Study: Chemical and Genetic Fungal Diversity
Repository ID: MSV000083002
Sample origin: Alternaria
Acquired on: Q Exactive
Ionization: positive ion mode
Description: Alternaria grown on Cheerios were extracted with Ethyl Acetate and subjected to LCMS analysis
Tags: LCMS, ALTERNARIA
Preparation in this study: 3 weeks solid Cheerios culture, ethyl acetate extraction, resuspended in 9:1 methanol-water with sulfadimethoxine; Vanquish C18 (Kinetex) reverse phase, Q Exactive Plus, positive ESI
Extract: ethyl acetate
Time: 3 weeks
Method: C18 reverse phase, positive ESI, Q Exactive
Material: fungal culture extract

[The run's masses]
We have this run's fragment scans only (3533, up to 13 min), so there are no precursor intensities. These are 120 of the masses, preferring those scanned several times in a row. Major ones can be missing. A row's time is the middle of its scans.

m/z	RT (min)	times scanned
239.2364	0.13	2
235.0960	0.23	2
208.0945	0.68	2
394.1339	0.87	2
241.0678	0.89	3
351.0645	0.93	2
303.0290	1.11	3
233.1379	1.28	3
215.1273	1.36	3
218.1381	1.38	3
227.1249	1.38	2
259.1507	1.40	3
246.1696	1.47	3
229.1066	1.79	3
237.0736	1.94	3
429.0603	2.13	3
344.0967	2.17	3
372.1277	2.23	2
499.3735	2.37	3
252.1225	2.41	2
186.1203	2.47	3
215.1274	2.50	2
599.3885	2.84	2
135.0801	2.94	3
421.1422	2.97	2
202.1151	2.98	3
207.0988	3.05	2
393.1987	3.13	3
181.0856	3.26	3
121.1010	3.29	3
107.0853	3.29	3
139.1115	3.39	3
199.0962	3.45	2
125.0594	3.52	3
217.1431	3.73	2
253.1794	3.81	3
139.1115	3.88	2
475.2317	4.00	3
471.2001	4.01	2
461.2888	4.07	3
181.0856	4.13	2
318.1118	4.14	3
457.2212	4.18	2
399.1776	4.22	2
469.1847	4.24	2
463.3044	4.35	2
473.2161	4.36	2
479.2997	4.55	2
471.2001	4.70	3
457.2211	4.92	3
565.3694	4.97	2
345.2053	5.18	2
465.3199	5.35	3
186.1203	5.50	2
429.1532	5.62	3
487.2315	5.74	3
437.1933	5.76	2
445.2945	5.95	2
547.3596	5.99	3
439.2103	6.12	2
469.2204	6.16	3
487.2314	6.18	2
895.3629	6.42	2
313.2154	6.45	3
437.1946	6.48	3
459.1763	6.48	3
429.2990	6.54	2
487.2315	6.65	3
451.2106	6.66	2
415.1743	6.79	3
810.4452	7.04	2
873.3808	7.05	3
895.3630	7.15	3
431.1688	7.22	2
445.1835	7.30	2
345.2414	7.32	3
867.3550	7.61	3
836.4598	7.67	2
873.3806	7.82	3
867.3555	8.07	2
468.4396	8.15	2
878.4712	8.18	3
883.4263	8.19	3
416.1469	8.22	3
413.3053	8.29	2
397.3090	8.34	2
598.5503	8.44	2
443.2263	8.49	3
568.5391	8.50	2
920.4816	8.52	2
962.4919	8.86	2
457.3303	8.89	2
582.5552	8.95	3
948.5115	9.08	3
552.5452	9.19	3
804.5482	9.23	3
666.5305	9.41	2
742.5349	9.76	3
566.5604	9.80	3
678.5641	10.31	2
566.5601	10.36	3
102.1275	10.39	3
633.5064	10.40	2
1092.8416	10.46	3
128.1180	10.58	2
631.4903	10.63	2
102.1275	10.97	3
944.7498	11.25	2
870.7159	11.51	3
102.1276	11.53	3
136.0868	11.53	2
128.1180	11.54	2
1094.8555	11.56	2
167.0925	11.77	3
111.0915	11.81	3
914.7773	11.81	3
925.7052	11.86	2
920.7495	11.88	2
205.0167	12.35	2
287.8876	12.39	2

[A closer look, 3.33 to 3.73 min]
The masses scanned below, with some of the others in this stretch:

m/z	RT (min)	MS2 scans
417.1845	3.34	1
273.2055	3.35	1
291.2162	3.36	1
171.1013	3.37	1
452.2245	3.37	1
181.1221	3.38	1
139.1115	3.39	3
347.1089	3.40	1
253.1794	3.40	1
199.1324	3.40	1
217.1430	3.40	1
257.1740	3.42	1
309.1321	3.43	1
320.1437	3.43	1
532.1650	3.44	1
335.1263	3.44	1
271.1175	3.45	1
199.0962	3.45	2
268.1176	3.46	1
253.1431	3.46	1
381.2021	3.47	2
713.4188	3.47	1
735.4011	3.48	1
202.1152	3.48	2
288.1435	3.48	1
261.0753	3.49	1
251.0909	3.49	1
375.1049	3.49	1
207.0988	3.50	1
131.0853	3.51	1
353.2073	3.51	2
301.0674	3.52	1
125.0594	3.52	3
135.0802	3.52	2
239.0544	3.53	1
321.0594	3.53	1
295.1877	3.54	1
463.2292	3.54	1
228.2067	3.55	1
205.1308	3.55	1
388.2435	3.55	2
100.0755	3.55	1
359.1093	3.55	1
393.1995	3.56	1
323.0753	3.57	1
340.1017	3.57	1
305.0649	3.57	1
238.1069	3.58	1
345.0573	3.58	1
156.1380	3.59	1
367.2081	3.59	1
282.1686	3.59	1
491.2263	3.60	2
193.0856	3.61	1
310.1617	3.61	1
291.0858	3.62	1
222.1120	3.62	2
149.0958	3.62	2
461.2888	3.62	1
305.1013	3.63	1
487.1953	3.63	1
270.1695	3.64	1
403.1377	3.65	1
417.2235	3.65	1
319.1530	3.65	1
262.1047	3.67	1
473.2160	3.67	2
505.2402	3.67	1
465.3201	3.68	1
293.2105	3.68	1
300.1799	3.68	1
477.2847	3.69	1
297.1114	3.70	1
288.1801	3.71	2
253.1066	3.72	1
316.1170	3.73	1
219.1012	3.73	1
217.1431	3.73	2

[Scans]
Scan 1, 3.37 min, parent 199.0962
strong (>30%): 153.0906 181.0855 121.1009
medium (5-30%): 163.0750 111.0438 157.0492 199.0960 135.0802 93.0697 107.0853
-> Level 3: related to the [M+H-H2O]+ ion of Sebacic acid, O=C(O)CCCCCCCCC(=O)O, with +O -H2 (+13.9793 Da). That gives C10H15O4+. The formula is firmer than the structure.
Annotated peaks: 93.0697 C7H9+ (loss of C3H6O4) | 107.0853 C8H11+ (loss of C2H4O4) | 111.0438 C6H7O2+ (loss of C4H8O2) | 135.0802 C9H11O+ (loss of CH2O2 + H2O) | 153.0906 C9H13O2+ (loss of CH2O2) | 163.0750 C10H11O2+ (loss of 2 H2O) | 181.0855 C10H13O3+ (loss of H2O) | 199.0960 C10H15O4+ precursor

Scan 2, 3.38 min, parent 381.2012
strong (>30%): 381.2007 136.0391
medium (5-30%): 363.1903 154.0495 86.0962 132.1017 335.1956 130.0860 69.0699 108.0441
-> Formula only (level 4): C19H28N2O6, [M+H]+.
Annotated peaks: 69.0699 C5H9+ | 86.0962 C5H12N+ | 108.0441 C6H6NO+ | 130.0860 C6H12NO2+ | 132.1017 C6H14NO2+ | 136.0391 C7H6NO2+ | 154.0495 C7H8NO3+ | 335.1956 C18H27N2O4+ (loss of CH2O2) | 363.1903 C19H27N2O5+ (loss of H2O) | 381.2007 C19H29N2O6+ precursor

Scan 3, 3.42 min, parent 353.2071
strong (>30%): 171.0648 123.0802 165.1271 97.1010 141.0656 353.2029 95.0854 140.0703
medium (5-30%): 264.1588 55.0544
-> Ion formula C18H29N2O5+; adduct and structure open.
Annotated peaks: 55.0544 C4H7+ | 95.0854 C7H11+ | 97.1010 C7H13+ | 123.0802 C8H11O+ | 140.0703 C7H10NO2+ | 141.0656 C6H9N2O2+ | 165.1271 C11H17O+ (loss of C7H12N2O4) | 171.0648 C8H11O4+ (loss of C10H18N2O) | 264.1588 C15H22NO3+ (loss of C3H7NO2) | 353.2029 C18H29N2O5+ precursor

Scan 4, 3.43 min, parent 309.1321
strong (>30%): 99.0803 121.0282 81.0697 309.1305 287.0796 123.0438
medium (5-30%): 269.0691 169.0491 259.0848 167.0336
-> Ranked ion formulas (unconfirmed): C16H21O6+, score 0.82. The first would be C16H20O6 as [M+H]+. Under C16H21O6+: fragments: 169.0491 C8H9O4+, 167.0336 C8H7O4+, 123.0438 C7H7O2+, 121.0282 C7H5O2+, 99.0803 C6H11O+, 81.0697 C6H9+. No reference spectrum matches.

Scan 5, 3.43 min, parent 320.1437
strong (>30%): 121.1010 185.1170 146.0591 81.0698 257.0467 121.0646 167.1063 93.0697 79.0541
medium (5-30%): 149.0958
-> Low-mass fragments fit 149.0958 C10H13O+, 121.0646 C8H9O+, 93.0697 C7H9+, 81.0698 C6H9+, 79.0541 C6H7+. No formula scored well. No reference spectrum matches.

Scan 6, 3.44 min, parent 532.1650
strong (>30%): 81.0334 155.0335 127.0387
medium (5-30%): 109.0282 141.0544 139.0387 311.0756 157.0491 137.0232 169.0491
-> Ion C22H30NO14+, likely [M+NH4]+ of C22H26O14; structure open.
Annotated peaks: 81.0334 C5H5O+ | 109.0282 C6H5O2+ | 127.0387 C6H7O3+ | 137.0232 C7H5O3+ | 139.0387 C7H7O3+ | 141.0544 C7H9O3+ | 155.0335 C7H7O4+ | 157.0491 C7H9O4+ | 169.0491 C8H9O4+ | 311.0756 C14H15O8+

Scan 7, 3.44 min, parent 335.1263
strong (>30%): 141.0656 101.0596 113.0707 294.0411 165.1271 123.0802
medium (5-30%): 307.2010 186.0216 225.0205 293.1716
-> Low-mass fragments fit 165.1271 C11H17O+, 141.0656 C6H9N2O2+, 123.0802 C8H11O+, 113.0707 C5H9N2O+, 101.0596 C5H9O2+. Ranked ion formulas (unconfirmed): C13H23N2O6S+, score 0.27; C16H20ClN4O2+, score 0.17. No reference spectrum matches.

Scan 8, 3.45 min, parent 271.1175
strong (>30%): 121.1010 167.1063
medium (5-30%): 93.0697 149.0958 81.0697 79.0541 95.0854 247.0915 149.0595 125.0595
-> Best ion formula, uncertain: C13H19O6+.
Annotated peaks: 79.0541 C6H7+ (loss of C7H12O6) | 81.0697 C6H9+ (loss of C7H10O6) | 93.0697 C7H9+ (loss of C6H10O6) | 95.0854 C7H11+ (loss of C6H8O6) | 125.0595 C7H9O2+ (loss of C6H10O4) | 149.0595 C9H9O2+ (loss of C4H10O4) | 149.0958 C10H13O+ (loss of C3H6O5) | 167.1063 C10H15O2+ (loss of C3H4O4)

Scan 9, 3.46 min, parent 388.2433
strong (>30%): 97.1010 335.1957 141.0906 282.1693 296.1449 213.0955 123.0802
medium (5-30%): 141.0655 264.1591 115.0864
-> Ion C18H34N3O6+, likely [M+NH4]+ of C18H30N2O6; structure open.
Annotated peaks: 97.1010 C7H13+ | 115.0864 C5H11N2O+ | 123.0802 C8H11O+ | 141.0655 C6H9N2O2+ | 141.0906 C8H13O2+ | 264.1591 C15H22NO3+ | 282.1693 C15H24NO4+ (loss of C3H10N2O2) | 335.1957 C18H27N2O4+ (loss of 2 H2O + NH3)

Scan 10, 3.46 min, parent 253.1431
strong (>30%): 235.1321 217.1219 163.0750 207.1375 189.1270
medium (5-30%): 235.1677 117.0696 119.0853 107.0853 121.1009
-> Ion C14H21O4+, likely [M+H]+ of C14H20O4; structure open.
Annotated peaks: 107.0853 C8H11+ (loss of C6H10O4) | 117.0696 C9H9+ (loss of C5H12O4) | 119.0853 C9H11+ (loss of C5H10O4) | 163.0750 C10H11O2+ (loss of C4H10O2) | 189.1270 C13H17O+ (loss of CH2O2 + H2O) | 207.1375 C13H19O2+ (loss of CH2O2) | 217.1219 C14H17O2+ (loss of 2 H2O) | 235.1321 C14H19O3+ (loss of H2O)

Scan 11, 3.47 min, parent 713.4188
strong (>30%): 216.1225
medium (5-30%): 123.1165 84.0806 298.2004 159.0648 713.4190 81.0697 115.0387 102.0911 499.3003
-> Best ion formula, uncertain: C36H61N2O12+.
Annotated peaks: 81.0697 C6H9+ | 84.0806 C5H10N+ | 102.0911 C5H12NO+ | 115.0387 C5H7O3+ | 123.1165 C9H15+ | 159.0648 C7H11O4+ | 216.1225 C10H18NO4+ | 298.2004 C16H28NO4+ | 499.3003 C25H43N2O8+ | 713.4190 C36H61N2O12+ precursor

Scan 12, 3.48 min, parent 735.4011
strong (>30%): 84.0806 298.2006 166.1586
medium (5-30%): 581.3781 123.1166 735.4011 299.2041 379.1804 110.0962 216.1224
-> Low-mass fragments fit 166.1586 C11H20N+, 123.1166 C9H15+, 110.0962 C7H12N+, 84.0806 C5H10N+. No formula scored well. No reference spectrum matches.

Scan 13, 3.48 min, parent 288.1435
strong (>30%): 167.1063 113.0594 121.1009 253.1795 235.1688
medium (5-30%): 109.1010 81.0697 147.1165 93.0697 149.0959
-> Best ion formula, uncertain: C13H22NO6+.
Annotated peaks: 81.0697 C6H9+ | 93.0697 C7H9+ (loss of C6H13NO6) | 109.1010 C8H13+ (loss of C5H9NO6) | 113.0594 C6H9O2+ (loss of C7H13NO4) | 147.1165 C11H15+ (loss of C2H7NO6) | 149.0959 C10H13O+ (loss of C3H9NO5) | 167.1063 C10H15O2+ (loss of C3H7NO4)

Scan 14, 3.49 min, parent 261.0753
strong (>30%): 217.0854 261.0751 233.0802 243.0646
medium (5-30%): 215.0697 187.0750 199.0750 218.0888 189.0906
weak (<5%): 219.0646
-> Ion formula C14H13O5+; adduct and structure open.
Annotated peaks: 187.0750 C12H11O2+ (loss of C2H2O3) | 189.0906 C12H13O2+ (loss of C2O3) | 199.0750 C13H11O2+ (loss of CH2O3) | 215.0697 C13H11O3+ (loss of CH2O2) | 217.0854 C13H13O3+ (loss of CO2) | 233.0802 C13H13O4+ (loss of CO) | 243.0646 C14H11O4+ (loss of H2O) | 261.0751 C14H13O5+ precursor

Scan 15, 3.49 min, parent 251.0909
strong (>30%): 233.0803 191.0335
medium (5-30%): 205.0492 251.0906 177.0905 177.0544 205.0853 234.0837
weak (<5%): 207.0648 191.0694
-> Ion C13H15O5+, likely [M+H]+ of C13H14O5; structure open. Likely class: Isocoumarins and derivatives.
Chance of each structure for C13H14O5 [M+H]+: Citrinin, CC1=C2C(=COC(C)C2C)C(=O)C(C(=O)O)=C1O, p=29% | COc1cc(O)c2c(=O)oc(CC(C)O)cc2c1, p=22% | other, p=49%
Annotated peaks: 177.0544 C10H9O3+ (loss of C3H6O2) | 177.0905 C11H13O2+ (loss of C2H2O3) | 191.0335 C10H7O4+ (loss of C3H8O) | 205.0492 C11H9O4+ (loss of C2H6O) | 205.0853 C12H13O3+ (loss of CH2O2) | 233.0803 C13H13O4+ (loss of H2O) | 251.0906 C13H15O5+ precursor

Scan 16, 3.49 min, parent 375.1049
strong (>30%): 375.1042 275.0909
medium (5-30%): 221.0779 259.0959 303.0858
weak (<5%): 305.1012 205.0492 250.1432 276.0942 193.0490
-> Ranked ion formulas (unconfirmed): C17H20NaO8+, score 0.12. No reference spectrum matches.

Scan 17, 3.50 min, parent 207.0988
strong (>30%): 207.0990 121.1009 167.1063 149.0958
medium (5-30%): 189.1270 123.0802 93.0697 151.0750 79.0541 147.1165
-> Best ion formula, uncertain: C10H16NaO3+.
Annotated peaks: 79.0541 C6H7+ (loss of C4H9NaO3) | 93.0697 C7H9+ (loss of C3H7NaO3) | 123.0802 C8H11O+ (loss of C2H5NaO2) | 149.0958 C10H13O+ | 151.0750 C9H11O2+ | 167.1063 C10H15O2+ (loss of HNaO) | 207.0990 C10H16NaO3+ precursor

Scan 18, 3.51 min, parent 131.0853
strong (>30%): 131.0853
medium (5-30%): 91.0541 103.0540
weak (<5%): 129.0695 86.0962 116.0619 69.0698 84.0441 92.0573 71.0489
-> The ion is best explained as C10H11+.
Annotated peaks: 91.0541 C7H7+ (loss of C3H4) | 103.0540 C8H7+ (loss of C2H4) | 116.0619 C9H8+• | 131.0853 C10H11+ precursor

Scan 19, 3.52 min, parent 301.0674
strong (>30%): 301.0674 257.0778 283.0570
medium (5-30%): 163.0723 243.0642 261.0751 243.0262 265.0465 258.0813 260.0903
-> Ion C14H14NaO6+, likely [M+Na]+ of C14H14O6; structure open.
Chance of each structure for C14H14O6 [M+Na]+: Alternarienonic acid, COc1cc(O)c(C(=O)O)c(C2=C(C)CC(O)C2=O)c1, p=11% | COc1cc(O)c2c(c1)C(C(=O)O)=C(C)CC(O)C2=O, p=3% | other, p=86%
Annotated peaks: 243.0262 C11H8NaO5+ (loss of C3H6O) | 243.0642 C14H11O4+ | 257.0778 C13H14NaO4+ (loss of CO2) | 261.0751 C14H13O5+ (loss of HNaO) | 283.0570 C14H12NaO5+ (loss of H2O) | 301.0674 C14H14NaO6+ precursor

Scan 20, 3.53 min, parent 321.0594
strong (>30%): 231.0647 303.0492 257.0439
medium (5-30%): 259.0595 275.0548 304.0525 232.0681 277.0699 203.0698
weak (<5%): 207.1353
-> Ion C15H13O8+, likely [M+H]+ of C15H12O8; structure open. Likely class: Benzene and substituted derivatives.
Annotated peaks: 203.0698 C12H11O3+ (loss of C3H2O5) | 231.0647 C13H11O4+ (loss of C2H2O4) | 257.0439 C14H9O5+ (loss of CH2O2 + H2O) | 259.0595 C14H11O5+ (loss of CH2O3) | 275.0548 C14H11O6+ (loss of CH2O2) | 277.0699 C14H13O6+ (loss of CO2) | 303.0492 C15H11O7+ (loss of H2O)

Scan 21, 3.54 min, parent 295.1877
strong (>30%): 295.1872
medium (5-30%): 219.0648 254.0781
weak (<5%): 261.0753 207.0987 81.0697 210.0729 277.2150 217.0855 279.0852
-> Low-mass fragments fit 81.0697 C6H9+. No formula scored well. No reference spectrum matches.

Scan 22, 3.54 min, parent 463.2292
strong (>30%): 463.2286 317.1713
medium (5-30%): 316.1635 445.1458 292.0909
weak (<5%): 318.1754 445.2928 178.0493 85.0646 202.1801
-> Ion C23H36NaO8+, likely [M+Na]+ of C23H36O8; structure open.
Annotated peaks: 85.0646 C5H9O+ | 292.0909 C13H17NaO6+• | 316.1635 C17H25NaO4+• | 317.1713 C17H26NaO4+ (loss of C6H10O4) | 463.2286 C23H36NaO8+ precursor

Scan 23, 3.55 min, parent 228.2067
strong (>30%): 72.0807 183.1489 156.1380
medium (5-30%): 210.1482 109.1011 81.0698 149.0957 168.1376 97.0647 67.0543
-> Ion formula C12H26N3O+; adduct and structure open. A better scan would help confirm this.
Annotated peaks: 67.0543 C5H7+ (loss of C7H19N3O) | 72.0807 C4H10N+ (loss of C8H16N2O) | 81.0698 C6H9+ (loss of C6H17N3O) | 97.0647 C6H9O+ (loss of C6H17N3) | 109.1011 C8H13+ (loss of C4H13N3O) | 156.1380 C9H18NO+ (loss of C3H8N2) | 168.1376 C10H18NO+ (loss of C2H8N2) | 183.1489 C10H19N2O+ (loss of C2H7N)

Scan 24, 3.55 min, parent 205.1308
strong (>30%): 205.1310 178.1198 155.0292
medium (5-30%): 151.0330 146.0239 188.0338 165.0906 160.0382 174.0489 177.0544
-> Best ion formula, uncertain: C10H18N2NaO+.

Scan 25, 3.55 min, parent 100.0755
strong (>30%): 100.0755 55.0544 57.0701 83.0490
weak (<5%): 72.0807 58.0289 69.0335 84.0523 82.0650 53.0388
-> Ion formula C5H10NO+; adduct and structure open.
Annotated peaks: 55.0544 C4H7+ (loss of CH3NO) | 57.0701 C4H9+ (loss of HNCO) | 72.0807 C4H10N+ (loss of CO) | 83.0490 C5H7O+ (loss of NH3) | 100.0755 C5H10NO+ precursor

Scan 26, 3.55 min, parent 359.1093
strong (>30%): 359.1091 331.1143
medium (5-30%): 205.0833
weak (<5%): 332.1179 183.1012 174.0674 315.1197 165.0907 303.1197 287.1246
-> Ion C17H20NaO7+, likely [M+Na]+ of C17H20O7; structure open.
Annotated peaks: 165.0907 C10H13O2+ (loss of C7H7NaO5) | 183.1012 C10H15O3+ (loss of C7H5NaO4) | 205.0833 C10H14NaO3+ (loss of C7H6O4) | 287.1246 C15H20NaO4+ (loss of C2O3) | 303.1197 C15H20NaO5+ (loss of C2O2) | 315.1197 C16H20NaO5+ (loss of CO2) | 331.1143 C16H20NaO6+ (loss of CO) | 359.1091 C17H20NaO7+ precursor

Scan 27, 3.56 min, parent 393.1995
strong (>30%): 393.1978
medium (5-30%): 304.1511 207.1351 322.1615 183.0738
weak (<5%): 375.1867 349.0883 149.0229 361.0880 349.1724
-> Elutes with scan 9, and the two masses fit one molecule, C18H30N2O6, as [M+NH4]+ there and [M+Na]+ here. The ion is then C18H30N2NaO6+.
Annotated peaks: 149.0229 C8H5O3+ | 183.0738 C6H12N2NaO3+ | 207.1351 C11H20NaO2+ (loss of C7H10N2O4) | 304.1511 C15H23NNaO4+ (loss of C3H7NO2) | 322.1615 C15H25NNaO5+ (loss of C3H5NO) | 349.1724 C16H26N2NaO5+ (loss of C2H4O) | 393.1978 C18H30N2NaO6+ precursor

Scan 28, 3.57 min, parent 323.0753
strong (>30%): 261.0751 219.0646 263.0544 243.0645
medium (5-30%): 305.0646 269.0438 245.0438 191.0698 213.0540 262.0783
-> Ion C15H15O8+, likely [M+H]+ of C15H14O8; structure open.
Chance of each structure for C15H14O8 [M+H]+: COc1cc(O)c(C(=O)O)c(C2=CC(=O)OC2(C)CC(=O)O)c1, p=32% | COc1cc(O)c2c(c1)C1(CC(=O)O)OC(=O)CC1(C)OC2=O, p=8% | COc1cc(O)c2c(c1)C(=CC(=O)O)C(C)(CC(=O)O)OC2=O, p=6% | other, p=54%
Annotated peaks: 191.0698 C11H11O3+ (loss of C4H4O5) | 213.0540 C13H9O3+ (loss of C2H6O5) | 219.0646 C12H11O4+ (loss of C3H4O4) | 243.0645 C14H11O4+ (loss of CH4O4) | 245.0438 C13H9O5+ (loss of C2H6O3) | 261.0751 C14H13O5+ (loss of CH2O3) | 263.0544 C13H11O6+ (loss of C2H4O2) | 269.0438 C15H9O5+ (loss of 3 H2O) | 305.0646 C15H13O7+ (loss of H2O)

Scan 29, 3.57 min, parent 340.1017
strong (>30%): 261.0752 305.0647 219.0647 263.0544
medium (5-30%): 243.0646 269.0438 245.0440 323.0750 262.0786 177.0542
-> Comes out with scan 28, and together they fit one molecule, C15H14O8, as [M+H]+ there and [M+NH4]+ here. So this ion is probably C15H18NO8+.
Annotated peaks: 177.0542 C10H9O3+ (loss of C5H9NO5) | 219.0647 C12H11O4+ (loss of C3H7NO4) | 243.0646 C14H11O4+ | 245.0440 C13H9O5+ | 261.0752 C14H13O5+ (loss of CH5NO3) | 263.0544 C13H11O6+ (loss of C2H7NO2) | 269.0438 C15H9O5+ | 305.0647 C15H13O7+ (loss of H2O + NH3) | 323.0750 C15H15O8+ (loss of NH3)

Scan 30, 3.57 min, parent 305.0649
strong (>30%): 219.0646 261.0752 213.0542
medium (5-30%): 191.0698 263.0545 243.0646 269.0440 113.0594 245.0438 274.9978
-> Comes out with scan 28, and together they fit one molecule, C15H14O8, as [M+H]+ there and [M+H-H2O]+ here. So this ion is probably C15H13O7+.
Annotated peaks: 191.0698 C11H11O3+ (loss of C4H2O4) | 213.0542 C13H9O3+ (loss of C2H4O4) | 219.0646 C12H11O4+ (loss of C3H2O3) | 243.0646 C14H11O4+ (loss of CH2O3) | 245.0438 C13H9O5+ (loss of C2H4O2) | 261.0752 C14H13O5+ (loss of CO2) | 263.0545 C13H11O6+ (loss of C2H2O) | 269.0440 C15H9O5+ (loss of 2 H2O)

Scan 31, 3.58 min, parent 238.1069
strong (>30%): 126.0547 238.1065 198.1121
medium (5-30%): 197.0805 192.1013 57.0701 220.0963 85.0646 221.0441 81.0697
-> Ion C12H16NO4+, likely [M+H]+ of C12H15NO4; structure open.
Chance of each structure for C12H15NO4 [M+H]+: CC1=CC(=O)C2(OC2C(=O)CC(C)C)C(=O)N1, p=23% | Fruit rot toxin A, CCC(C)C(=O)C1OC12C(=O)C=C(C)N=C2O, p=14% | Isoflavipucine, Cc1cc2c(c(O)n1)OC(C(=O)CC(C)C)O2, p=8% | other, p=55%
Annotated peaks: 57.0701 C4H9+ (loss of C8H7NO4) | 81.0697 C6H9+ (loss of C6H7NO4) | 85.0646 C5H9O+ (loss of C7H7NO3) | 126.0547 C6H8NO2+ (loss of C6H8O2) | 192.1013 C11H14NO2+ (loss of CH2O2) | 197.0805 C10H13O4+ (loss of C2H3N) | 220.0963 C12H14NO3+ (loss of H2O) | 238.1065 C12H16NO4+ precursor

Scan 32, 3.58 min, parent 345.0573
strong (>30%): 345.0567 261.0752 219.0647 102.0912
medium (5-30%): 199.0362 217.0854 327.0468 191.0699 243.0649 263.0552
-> Comes out with scan 28, and together they fit one molecule, C15H14O8, as [M+H]+ there and [M+Na]+ here. The ion is then C15H14NaO8+.
Annotated peaks: 191.0699 C11H11O3+ (loss of C4H3NaO5) | 199.0362 C10H8NaO3+ (loss of C5H6O5) | 217.0854 C13H13O3+ (loss of C2HNaO5) | 219.0647 C12H11O4+ (loss of C3H3NaO4) | 243.0649 C14H11O4+ (loss of CH3NaO4) | 261.0752 C14H13O5+ (loss of CHNaO3) | 263.0552 C13H11O6+ (loss of C2H3NaO2) | 327.0468 C15H12NaO7+ (loss of H2O) | 345.0567 C15H14NaO8+ precursor

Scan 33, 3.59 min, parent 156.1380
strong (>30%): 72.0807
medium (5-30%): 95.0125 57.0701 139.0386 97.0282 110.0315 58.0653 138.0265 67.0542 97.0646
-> Ion formula C9H18NO+; adduct and structure open.
Chance of each structure: Imagabalin, CCCC(C)CC(N)CC(=O)O as [M+H-H2O]+, p=22% | 5-amino-2,6-dimethylhept-2-en-4-one, CC(C)=CC(=O)C(N)C(C)C as [M+H]+, p=9% | 5-amino-2-methyloct-2-en-4-one, CCCC(N)C(=O)C=C(C)C as [M+H]+, p=4% | other, p=65%
Annotated peaks: 57.0701 C4H9+ (loss of C5H9NO) | 58.0653 C3H8N+ (loss of C6H10O) | 67.0542 C5H7+ (loss of C4H11NO) | 72.0807 C4H10N+ (loss of C5H8O) | 97.0646 C6H9O+ (loss of C3H9N)

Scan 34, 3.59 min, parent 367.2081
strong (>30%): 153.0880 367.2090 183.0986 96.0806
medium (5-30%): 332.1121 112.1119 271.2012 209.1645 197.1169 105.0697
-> Best ion formula, uncertain: C18H32NaO6+. A better scan would help confirm this.
Annotated peaks: 105.0697 C8H9+ | 153.0880 C7H14NaO2+ | 183.0986 C8H16NaO3+ (loss of C10H16O3) | 197.1169 C11H17O3+ (loss of C7H15NaO3) | 367.2090 C18H32NaO6+ precursor

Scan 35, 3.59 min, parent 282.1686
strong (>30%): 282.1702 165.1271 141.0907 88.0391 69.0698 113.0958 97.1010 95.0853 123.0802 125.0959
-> Ion formula C15H24NO4+; adduct and structure open.
Annotated peaks: 69.0698 C5H9+ | 88.0391 C3H6NO2+ (loss of C12H18O2) | 95.0853 C7H11+ (loss of C8H13NO4) | 97.1010 C7H13+ (loss of C8H11NO4) | 113.0958 C7H13O+ (loss of C8H11NO3) | 123.0802 C8H11O+ (loss of C7H13NO3) | 125.0959 C8H13O+ (loss of C7H11NO3) | 141.0907 C8H13O2+ (loss of C7H11NO2) | 165.1271 C11H17O+ (loss of C4H7NO3) | 282.1702 C15H24NO4+ precursor

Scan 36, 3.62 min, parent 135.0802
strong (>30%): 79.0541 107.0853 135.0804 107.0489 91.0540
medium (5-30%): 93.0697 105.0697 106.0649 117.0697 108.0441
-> Ion formula C9H11O+; adduct and structure open.
Annotated peaks: 79.0541 C6H7+ (loss of C3H4O) | 91.0540 C7H7+ (loss of C2H4O) | 93.0697 C7H9+ (loss of C2H2O) | 105.0697 C8H9+ (loss of CH2O) | 107.0489 C7H7O+ (loss of C2H4) | 107.0853 C8H11+ (loss of CO) | 117.0697 C9H9+ (loss of H2O) | 135.0804 C9H11O+ precursor

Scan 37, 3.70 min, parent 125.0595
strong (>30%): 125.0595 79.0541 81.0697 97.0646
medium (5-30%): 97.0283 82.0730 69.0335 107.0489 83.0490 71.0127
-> Ion formula C7H9O2+; adduct and structure open.
Annotated peaks: 69.0335 C4H5O+ (loss of C3H4O) | 71.0127 C3H3O2+ (loss of C4H6) | 79.0541 C6H7+ (loss of CH2O2) | 81.0697 C6H9+ (loss of CO2) | 83.0490 C5H7O+ (loss of C2H2O) | 97.0283 C5H5O2+ (loss of C2H4) | 97.0646 C6H9O+ (loss of CO) | 107.0489 C7H7O+ (loss of H2O) | 125.0595 C7H9O2+ precursor

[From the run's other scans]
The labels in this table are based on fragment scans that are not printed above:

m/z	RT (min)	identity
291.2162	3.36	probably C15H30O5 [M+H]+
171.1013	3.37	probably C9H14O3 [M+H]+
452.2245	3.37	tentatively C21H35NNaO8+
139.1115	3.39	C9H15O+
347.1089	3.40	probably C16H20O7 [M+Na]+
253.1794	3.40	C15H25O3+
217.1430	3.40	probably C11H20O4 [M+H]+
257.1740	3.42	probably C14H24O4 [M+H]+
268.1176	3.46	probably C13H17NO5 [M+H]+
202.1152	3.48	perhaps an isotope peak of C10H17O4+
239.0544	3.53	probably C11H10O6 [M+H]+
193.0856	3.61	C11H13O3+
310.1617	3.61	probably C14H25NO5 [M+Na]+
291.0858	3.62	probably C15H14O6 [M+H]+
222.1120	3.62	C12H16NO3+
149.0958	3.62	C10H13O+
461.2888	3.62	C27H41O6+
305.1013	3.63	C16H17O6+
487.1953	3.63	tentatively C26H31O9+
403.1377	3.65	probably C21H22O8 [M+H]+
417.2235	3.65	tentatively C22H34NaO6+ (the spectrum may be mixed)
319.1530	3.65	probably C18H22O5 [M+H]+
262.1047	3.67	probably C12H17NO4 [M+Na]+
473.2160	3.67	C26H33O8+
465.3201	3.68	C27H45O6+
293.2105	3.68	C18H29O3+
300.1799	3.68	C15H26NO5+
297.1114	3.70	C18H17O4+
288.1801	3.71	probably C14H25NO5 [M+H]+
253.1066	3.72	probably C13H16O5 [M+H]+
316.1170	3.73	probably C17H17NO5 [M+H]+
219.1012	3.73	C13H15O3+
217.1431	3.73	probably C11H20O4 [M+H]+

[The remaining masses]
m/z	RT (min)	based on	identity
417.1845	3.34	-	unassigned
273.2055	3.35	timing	probably [M+H-H2O]+ of the molecule that gives 291.2162 (C15H30O5)
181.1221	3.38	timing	probably [M+H-2H2O]+ of the molecule that gives 217.1430 (C11H20O4)
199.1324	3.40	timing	probably [M+H-H2O]+ of the molecule that gives 217.1430 (C11H20O4)
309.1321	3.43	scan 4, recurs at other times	unassigned (perhaps background, or a peak's tail)
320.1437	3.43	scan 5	unassigned
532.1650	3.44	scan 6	probably C22H26O14 [M+NH4]+
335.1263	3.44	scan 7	unassigned
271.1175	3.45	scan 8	tentatively C13H19O6+
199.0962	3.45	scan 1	C10H15O4+
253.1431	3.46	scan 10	probably C14H20O4 [M+H]+
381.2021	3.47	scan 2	probably C19H28N2O6 [M+H]+
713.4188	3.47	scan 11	tentatively C36H61N2O12+
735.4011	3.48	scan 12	unassigned
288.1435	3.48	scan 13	tentatively C13H22NO6+
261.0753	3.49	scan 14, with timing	probably [M+H-H2O]+ of the molecule that gives 301.0674 (C14H14O6)
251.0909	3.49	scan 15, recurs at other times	probably C13H14O5 [M+H]+ (perhaps background, or a peak's tail)
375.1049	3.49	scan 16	unassigned
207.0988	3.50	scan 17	tentatively C10H16NaO3+
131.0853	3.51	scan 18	C10H11+
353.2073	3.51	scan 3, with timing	probably [M+H-H2O]+ of the molecule that gives 388.2435 (C18H30N2O6)
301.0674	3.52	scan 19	probably C14H14O6 [M+Na]+
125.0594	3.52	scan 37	C7H9O2+
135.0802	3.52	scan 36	C9H11O+
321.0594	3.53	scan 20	probably C15H12O8 [M+H]+
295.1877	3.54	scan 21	unassigned
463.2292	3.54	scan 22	probably C23H36O8 [M+Na]+
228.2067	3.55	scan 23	probably C12H26N3O+
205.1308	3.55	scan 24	tentatively C10H18N2NaO+
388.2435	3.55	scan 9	probably C18H30N2O6 [M+NH4]+
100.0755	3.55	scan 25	C5H10NO+
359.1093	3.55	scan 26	probably C17H20O7 [M+Na]+
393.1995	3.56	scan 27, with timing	probably [M+Na]+ of the molecule that gives 388.2435 (C18H30N2O6)
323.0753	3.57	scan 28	probably C15H14O8 [M+H]+
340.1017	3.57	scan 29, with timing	probably [M+NH4]+ of the molecule that gives 323.0753 (C15H14O8)
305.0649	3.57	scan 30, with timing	probably [M+H-H2O]+ of the molecule that gives 323.0753 (C15H14O8)
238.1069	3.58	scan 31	probably C12H15NO4 [M+H]+
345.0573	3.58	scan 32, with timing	probably [M+Na]+ of the molecule that gives 323.0753 (C15H14O8)
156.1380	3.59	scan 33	C9H18NO+
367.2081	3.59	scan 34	tentatively C18H32NaO6+
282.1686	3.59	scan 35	C15H24NO4+
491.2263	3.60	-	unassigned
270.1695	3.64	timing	probably [M+H-H2O]+ of the molecule that gives 288.1801 (C14H25NO5)
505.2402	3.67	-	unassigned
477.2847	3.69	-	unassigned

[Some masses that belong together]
- At 3.36 min, 2 masses probably come from one molecule, C15H30O5: 291.2162 [M+H]+ and 273.2055 [M+H-H2O]+.
- At 3.40 min, 3 masses probably come from one molecule, C11H20O4: 217.1430 [M+H]+, 199.1324 [M+H-H2O]+ and 181.1221 [M+H-2H2O]+.
- At 3.52 min, 2 masses probably come from one molecule, C14H14O6: 301.0674 [M+Na]+ and 261.0753 [M+H-H2O]+.
- At 3.55 min, 3 masses probably come from one molecule, C18H30N2O6: 388.2435 [M+NH4]+, 393.1995 [M+Na]+ and 353.2073 [M+H-H2O]+.
- At 3.57 min, 4 masses probably come from one molecule, C15H14O8: 323.0753 [M+H]+, 345.0573 [M+Na]+, 340.1017 [M+NH4]+ and 305.0649 [M+H-H2O]+.
- At 3.71 min, 2 masses probably come from one molecule, C14H25NO5: 288.1801 [M+H]+ and 270.1695 [M+H-H2O]+.